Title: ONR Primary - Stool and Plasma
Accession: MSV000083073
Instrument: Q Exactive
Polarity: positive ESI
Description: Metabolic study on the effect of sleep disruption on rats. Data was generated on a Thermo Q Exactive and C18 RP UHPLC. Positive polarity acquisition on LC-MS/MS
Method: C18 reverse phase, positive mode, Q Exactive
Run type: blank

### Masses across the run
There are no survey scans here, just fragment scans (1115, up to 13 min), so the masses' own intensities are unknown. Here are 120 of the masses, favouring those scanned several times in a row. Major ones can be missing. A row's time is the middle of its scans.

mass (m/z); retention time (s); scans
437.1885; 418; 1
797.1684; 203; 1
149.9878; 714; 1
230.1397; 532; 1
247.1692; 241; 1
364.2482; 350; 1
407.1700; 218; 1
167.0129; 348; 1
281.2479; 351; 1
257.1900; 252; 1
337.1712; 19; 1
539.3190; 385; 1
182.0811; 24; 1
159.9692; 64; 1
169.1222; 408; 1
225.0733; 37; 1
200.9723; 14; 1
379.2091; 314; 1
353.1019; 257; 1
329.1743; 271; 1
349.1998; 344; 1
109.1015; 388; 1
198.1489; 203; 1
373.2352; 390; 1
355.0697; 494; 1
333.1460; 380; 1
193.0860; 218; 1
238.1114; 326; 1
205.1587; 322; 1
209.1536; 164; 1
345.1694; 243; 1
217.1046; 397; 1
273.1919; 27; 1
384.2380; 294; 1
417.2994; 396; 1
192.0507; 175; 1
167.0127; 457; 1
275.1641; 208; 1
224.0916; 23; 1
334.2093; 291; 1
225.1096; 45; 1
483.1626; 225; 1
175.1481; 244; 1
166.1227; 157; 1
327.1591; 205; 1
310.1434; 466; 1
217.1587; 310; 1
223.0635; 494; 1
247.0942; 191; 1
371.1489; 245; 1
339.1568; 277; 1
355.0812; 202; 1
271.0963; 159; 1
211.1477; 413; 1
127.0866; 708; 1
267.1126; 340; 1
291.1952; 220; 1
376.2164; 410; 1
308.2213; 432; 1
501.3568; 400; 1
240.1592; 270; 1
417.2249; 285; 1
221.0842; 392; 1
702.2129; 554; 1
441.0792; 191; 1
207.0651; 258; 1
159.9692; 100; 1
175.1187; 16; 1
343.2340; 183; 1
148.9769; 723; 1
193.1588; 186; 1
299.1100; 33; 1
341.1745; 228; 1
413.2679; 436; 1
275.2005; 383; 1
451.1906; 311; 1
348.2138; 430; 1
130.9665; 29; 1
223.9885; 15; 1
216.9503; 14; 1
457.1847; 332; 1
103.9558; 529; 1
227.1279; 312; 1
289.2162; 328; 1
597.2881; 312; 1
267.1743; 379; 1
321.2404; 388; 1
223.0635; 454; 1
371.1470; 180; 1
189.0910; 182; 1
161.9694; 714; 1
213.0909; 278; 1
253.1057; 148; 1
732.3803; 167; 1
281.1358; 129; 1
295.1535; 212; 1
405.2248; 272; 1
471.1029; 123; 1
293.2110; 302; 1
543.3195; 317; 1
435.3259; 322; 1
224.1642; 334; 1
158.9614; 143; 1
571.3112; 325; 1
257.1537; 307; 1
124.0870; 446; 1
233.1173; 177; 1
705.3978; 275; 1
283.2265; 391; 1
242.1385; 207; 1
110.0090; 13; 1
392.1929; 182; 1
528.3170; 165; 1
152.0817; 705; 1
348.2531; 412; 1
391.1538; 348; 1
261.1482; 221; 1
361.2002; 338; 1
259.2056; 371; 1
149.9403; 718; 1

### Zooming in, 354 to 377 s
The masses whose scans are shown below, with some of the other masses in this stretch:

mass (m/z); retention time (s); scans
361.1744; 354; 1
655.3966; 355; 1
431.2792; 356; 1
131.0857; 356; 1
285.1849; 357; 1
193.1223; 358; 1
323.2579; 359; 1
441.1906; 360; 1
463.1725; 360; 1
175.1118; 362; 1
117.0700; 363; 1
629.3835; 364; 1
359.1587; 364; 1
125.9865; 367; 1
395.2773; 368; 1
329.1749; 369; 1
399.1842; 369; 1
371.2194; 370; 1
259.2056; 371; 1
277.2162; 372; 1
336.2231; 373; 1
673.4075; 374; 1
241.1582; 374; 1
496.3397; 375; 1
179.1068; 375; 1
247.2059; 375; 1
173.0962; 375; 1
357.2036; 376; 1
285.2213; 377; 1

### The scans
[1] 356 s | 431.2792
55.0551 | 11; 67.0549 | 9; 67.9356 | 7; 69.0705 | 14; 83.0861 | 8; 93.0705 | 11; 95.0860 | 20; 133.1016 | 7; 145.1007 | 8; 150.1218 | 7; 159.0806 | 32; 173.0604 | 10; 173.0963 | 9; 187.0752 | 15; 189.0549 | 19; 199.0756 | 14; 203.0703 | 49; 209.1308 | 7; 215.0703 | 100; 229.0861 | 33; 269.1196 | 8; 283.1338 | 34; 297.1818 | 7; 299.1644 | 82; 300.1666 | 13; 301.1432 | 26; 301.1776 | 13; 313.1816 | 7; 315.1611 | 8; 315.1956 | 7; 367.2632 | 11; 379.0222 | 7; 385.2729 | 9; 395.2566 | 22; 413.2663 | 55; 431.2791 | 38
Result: The ion is C26H39O5+. Confidence 0.98.

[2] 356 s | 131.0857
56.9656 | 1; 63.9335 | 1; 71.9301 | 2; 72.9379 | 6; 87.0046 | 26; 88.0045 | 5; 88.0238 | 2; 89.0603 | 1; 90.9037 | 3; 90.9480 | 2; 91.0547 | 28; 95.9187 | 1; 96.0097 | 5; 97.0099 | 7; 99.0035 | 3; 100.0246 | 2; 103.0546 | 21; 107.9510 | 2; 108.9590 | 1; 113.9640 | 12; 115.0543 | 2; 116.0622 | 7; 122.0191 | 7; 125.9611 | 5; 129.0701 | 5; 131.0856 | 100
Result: Mass differences fit C2H4 to 103.0546. Peaks explained: 103.0546 C8H7+, 91.0547 C7H7+. Ion formula probably C10H11+.

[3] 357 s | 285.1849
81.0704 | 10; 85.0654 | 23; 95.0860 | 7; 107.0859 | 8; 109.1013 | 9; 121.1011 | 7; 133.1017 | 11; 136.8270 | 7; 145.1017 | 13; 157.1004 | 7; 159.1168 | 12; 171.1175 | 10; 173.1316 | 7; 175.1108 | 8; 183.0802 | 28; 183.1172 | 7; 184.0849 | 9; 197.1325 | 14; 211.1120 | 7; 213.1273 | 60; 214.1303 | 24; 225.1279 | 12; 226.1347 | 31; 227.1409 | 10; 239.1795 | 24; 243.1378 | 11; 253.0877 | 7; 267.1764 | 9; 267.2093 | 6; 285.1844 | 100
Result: The ion is C19H25O2+. Confidence 1.00.

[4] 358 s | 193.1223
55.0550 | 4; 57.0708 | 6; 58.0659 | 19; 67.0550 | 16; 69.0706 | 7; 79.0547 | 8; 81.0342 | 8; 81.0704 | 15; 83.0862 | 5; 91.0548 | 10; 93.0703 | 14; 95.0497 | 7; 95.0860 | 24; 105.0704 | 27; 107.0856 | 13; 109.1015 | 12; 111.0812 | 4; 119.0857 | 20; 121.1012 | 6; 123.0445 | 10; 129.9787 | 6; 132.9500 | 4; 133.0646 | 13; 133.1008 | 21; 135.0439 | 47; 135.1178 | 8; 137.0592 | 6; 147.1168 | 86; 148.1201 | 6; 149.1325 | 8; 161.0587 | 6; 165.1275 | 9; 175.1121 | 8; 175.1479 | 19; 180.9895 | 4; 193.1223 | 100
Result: Mass differences fit CO to 165.1275, CH2O2 to 147.1168, C2H4O2 to 133.1008. Assigned product ions: 147.1168 C11H15+, 135.0439 C8H7O2+. Tentatively Jasmonic acid, CCC=CCC1C(=O)CCC1CC(=O)O or a related isomer (C12H18O3, [M+H-H2O]+). Confidence 0.63.
Possible structures for C12H18O3 [M+H-H2O]+ (probability):
- Jasmonic acid, CCC=CCC1C(=O)CCC1CC(=O)O, p=0.15
- none of these, p=0.85

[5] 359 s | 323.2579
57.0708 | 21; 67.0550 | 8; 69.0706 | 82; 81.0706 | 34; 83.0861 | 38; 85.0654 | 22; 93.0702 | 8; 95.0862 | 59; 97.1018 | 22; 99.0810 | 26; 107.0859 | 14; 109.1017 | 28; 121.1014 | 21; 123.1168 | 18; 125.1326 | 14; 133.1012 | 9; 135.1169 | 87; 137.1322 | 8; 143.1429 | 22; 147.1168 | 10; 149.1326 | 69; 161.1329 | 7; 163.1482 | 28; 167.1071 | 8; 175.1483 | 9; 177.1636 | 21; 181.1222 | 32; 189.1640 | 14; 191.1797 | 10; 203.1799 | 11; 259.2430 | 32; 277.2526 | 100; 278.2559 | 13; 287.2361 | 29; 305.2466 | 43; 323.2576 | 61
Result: Mass differences fit CH2O2 to 277.2526, CH2O2 + H2O to 259.2430. Peaks explained: 277.2526 C19H33O+, 149.1326 C11H17+, 135.1169 C10H15+, 69.0706 C5H9+. C20H35O3+; most likely C20H34O3 as [M+H]+. No structure assigned. Confidence 0.87. Class: Prenol lipids.
Possible structures for C20H34O3 [M+H]+ (probability):
- Imbricatolic Acid, C=C1CCC2C(C)(C(=O)O)CCCC2(C)C1CCC(C)CCO, p=0.13
- none of these, p=0.87

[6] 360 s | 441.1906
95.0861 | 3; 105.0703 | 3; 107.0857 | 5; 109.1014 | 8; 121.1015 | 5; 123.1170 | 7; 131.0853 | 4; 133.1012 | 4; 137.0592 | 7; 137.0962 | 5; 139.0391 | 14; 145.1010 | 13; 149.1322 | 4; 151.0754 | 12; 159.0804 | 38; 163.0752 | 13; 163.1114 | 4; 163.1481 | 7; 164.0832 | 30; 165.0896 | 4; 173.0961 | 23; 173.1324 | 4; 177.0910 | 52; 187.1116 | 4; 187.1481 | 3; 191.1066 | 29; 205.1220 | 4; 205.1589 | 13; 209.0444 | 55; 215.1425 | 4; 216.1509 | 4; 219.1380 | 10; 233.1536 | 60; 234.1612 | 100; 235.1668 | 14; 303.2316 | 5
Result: Fragments: 233.1536 C15H21O2+, 209.0444 C10H9O5+, 177.0910 C11H13O2+, 159.0804 C11H11O+. Ion formula probably C25H29O7+. Confidence 0.78.

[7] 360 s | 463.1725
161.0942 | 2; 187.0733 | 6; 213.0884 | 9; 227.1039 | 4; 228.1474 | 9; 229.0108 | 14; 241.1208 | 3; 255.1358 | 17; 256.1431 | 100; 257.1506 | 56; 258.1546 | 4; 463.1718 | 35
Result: Peaks explained: 255.1358 C15H20NaO2+, 229.0108 C10H6NaO5+, 213.0884 C12H14NaO2+, 187.0733 C10H12NaO2+. Ion formula probably C25H28NaO7+. Confidence 0.74.

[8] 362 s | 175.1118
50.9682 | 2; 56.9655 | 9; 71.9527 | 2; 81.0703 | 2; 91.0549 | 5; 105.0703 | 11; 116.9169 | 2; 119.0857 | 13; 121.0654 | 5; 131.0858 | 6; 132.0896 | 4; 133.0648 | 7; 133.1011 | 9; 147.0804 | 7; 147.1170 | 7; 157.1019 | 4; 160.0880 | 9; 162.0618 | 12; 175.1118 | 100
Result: Appears at about the same time as scan 4, and together they fit one molecule, C12H18O3, as [M+H-H2O]+ there and [M+H-2H2O]+ here. The ion is then C12H15O+.
Possible structures for C12H16O2 [M+H-H2O]+ (probability):
- Thymol acetate, CC(=O)Oc1cc(C)ccc1C(C)C, p=0.25
- none of these, p=0.75

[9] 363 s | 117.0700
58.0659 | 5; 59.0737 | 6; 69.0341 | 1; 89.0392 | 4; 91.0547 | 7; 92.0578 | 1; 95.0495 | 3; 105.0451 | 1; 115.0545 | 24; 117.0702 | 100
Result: Mass differences fit C2H4 to 89.0392. Peaks explained: 91.0547 C7H7+, 89.0392 C7H5+. The ion is C9H9+.

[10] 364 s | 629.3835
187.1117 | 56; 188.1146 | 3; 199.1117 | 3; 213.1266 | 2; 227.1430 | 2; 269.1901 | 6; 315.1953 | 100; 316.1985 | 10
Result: The ion is C40H53O6+. Confidence 0.96. Class: Prenol lipids.

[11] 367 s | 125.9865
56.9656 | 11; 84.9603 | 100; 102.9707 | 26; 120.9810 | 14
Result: Reads as calcium adduct ion (CaC3H4NO2+). Confidence 0.65.

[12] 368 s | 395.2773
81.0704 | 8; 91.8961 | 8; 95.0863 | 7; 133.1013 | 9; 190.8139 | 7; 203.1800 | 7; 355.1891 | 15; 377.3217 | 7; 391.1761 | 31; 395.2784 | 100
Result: By mass alone: 133.1013 C10H13+, 81.0704 C6H9+. No confident formula. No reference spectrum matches.

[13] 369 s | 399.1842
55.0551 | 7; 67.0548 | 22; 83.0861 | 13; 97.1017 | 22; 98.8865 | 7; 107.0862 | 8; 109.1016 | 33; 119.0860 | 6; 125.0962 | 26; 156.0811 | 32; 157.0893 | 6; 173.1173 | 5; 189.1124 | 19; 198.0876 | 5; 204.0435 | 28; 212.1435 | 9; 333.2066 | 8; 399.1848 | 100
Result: By mass alone: 156.0811 C11H10N+, 125.0962 C8H13O+, 109.1016 C8H13+, 97.1017 C7H13+, 67.0548 C5H7+. No confident formula. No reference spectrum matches.

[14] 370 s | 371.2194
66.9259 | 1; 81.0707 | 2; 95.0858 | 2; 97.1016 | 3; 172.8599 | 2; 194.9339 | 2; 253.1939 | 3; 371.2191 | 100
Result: Ion formula probably C21H32NaO4+. Confidence 0.74.

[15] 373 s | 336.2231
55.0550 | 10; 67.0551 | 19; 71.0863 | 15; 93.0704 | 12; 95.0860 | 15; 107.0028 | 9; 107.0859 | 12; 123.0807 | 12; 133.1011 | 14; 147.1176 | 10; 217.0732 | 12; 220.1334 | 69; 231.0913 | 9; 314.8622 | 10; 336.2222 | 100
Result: By mass alone: 133.1011 C10H13+, 123.0807 C8H11O+, 107.0859 C8H11+, 95.0860 C7H11+, 93.0704 C7H9+. No confident formula. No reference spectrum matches.

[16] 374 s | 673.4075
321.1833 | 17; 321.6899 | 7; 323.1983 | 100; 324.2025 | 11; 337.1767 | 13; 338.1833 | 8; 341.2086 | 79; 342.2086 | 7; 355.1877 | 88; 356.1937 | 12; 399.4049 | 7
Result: C40H58NaO7+; most likely C40H58O7 as [M+Na]+. No structure assigned. Confidence 0.73.

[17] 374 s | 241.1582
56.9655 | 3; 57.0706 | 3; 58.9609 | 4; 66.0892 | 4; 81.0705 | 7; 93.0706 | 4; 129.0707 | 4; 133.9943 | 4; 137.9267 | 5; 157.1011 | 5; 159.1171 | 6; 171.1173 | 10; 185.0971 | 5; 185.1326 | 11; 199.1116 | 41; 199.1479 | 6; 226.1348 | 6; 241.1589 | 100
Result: Assigned product ions: 199.1116 C14H15O+, 185.1326 C14H17+. The ion is C17H21O+. Confidence 0.98.

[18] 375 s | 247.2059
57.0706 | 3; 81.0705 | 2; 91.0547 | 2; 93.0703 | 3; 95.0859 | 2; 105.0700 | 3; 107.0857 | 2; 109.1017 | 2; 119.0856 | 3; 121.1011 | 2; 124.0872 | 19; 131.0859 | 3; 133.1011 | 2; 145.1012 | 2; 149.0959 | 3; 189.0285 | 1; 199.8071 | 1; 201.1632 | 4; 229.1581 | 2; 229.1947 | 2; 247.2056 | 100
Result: Peaks explained: 201.1632 C15H21+, 105.0700 C8H9+, 93.0703 C7H9+. The ion is C17H27O+. Confidence 0.97.

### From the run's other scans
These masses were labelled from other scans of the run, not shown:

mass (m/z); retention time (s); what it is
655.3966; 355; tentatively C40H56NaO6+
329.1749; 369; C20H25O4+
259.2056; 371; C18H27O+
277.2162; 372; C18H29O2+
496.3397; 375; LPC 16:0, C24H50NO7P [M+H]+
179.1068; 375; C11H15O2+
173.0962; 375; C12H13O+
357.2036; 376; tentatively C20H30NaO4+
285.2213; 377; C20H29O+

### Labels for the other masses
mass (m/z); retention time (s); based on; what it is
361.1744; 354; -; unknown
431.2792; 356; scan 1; C26H39O5+
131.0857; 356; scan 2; tentatively C10H11+
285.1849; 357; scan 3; C19H25O2+
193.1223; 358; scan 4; tentatively Jasmonic acid or an isomer, C12H18O3 [M+H-H2O]+
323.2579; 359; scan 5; probably C20H34O3 [M+H]+
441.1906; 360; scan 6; tentatively C25H29O7+
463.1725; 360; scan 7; tentatively C25H28NaO7+
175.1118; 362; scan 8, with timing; probably [M+H-2H2O]+ of the molecule that gives 193.1223 (tentatively Jasmonic acid or an isomer)
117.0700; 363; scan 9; probably C9H9+
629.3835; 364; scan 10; C40H53O6+
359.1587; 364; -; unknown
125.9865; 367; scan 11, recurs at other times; probably a calcium adduct ion (perhaps background, or a peak's tail)
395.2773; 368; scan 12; unknown
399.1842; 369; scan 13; unknown
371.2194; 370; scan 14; tentatively C21H32NaO4+
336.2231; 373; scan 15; unknown
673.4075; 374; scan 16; probably C40H58O7 [M+Na]+
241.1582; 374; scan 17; C17H21O+
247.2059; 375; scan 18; C17H27O+

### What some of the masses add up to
- At 358 s, 2 masses probably come from one molecule, tentatively Jasmonic acid or an isomer (C12H18O3): 193.1223 [M+H-H2O]+ and 175.1118 [M+H-2H2O]+.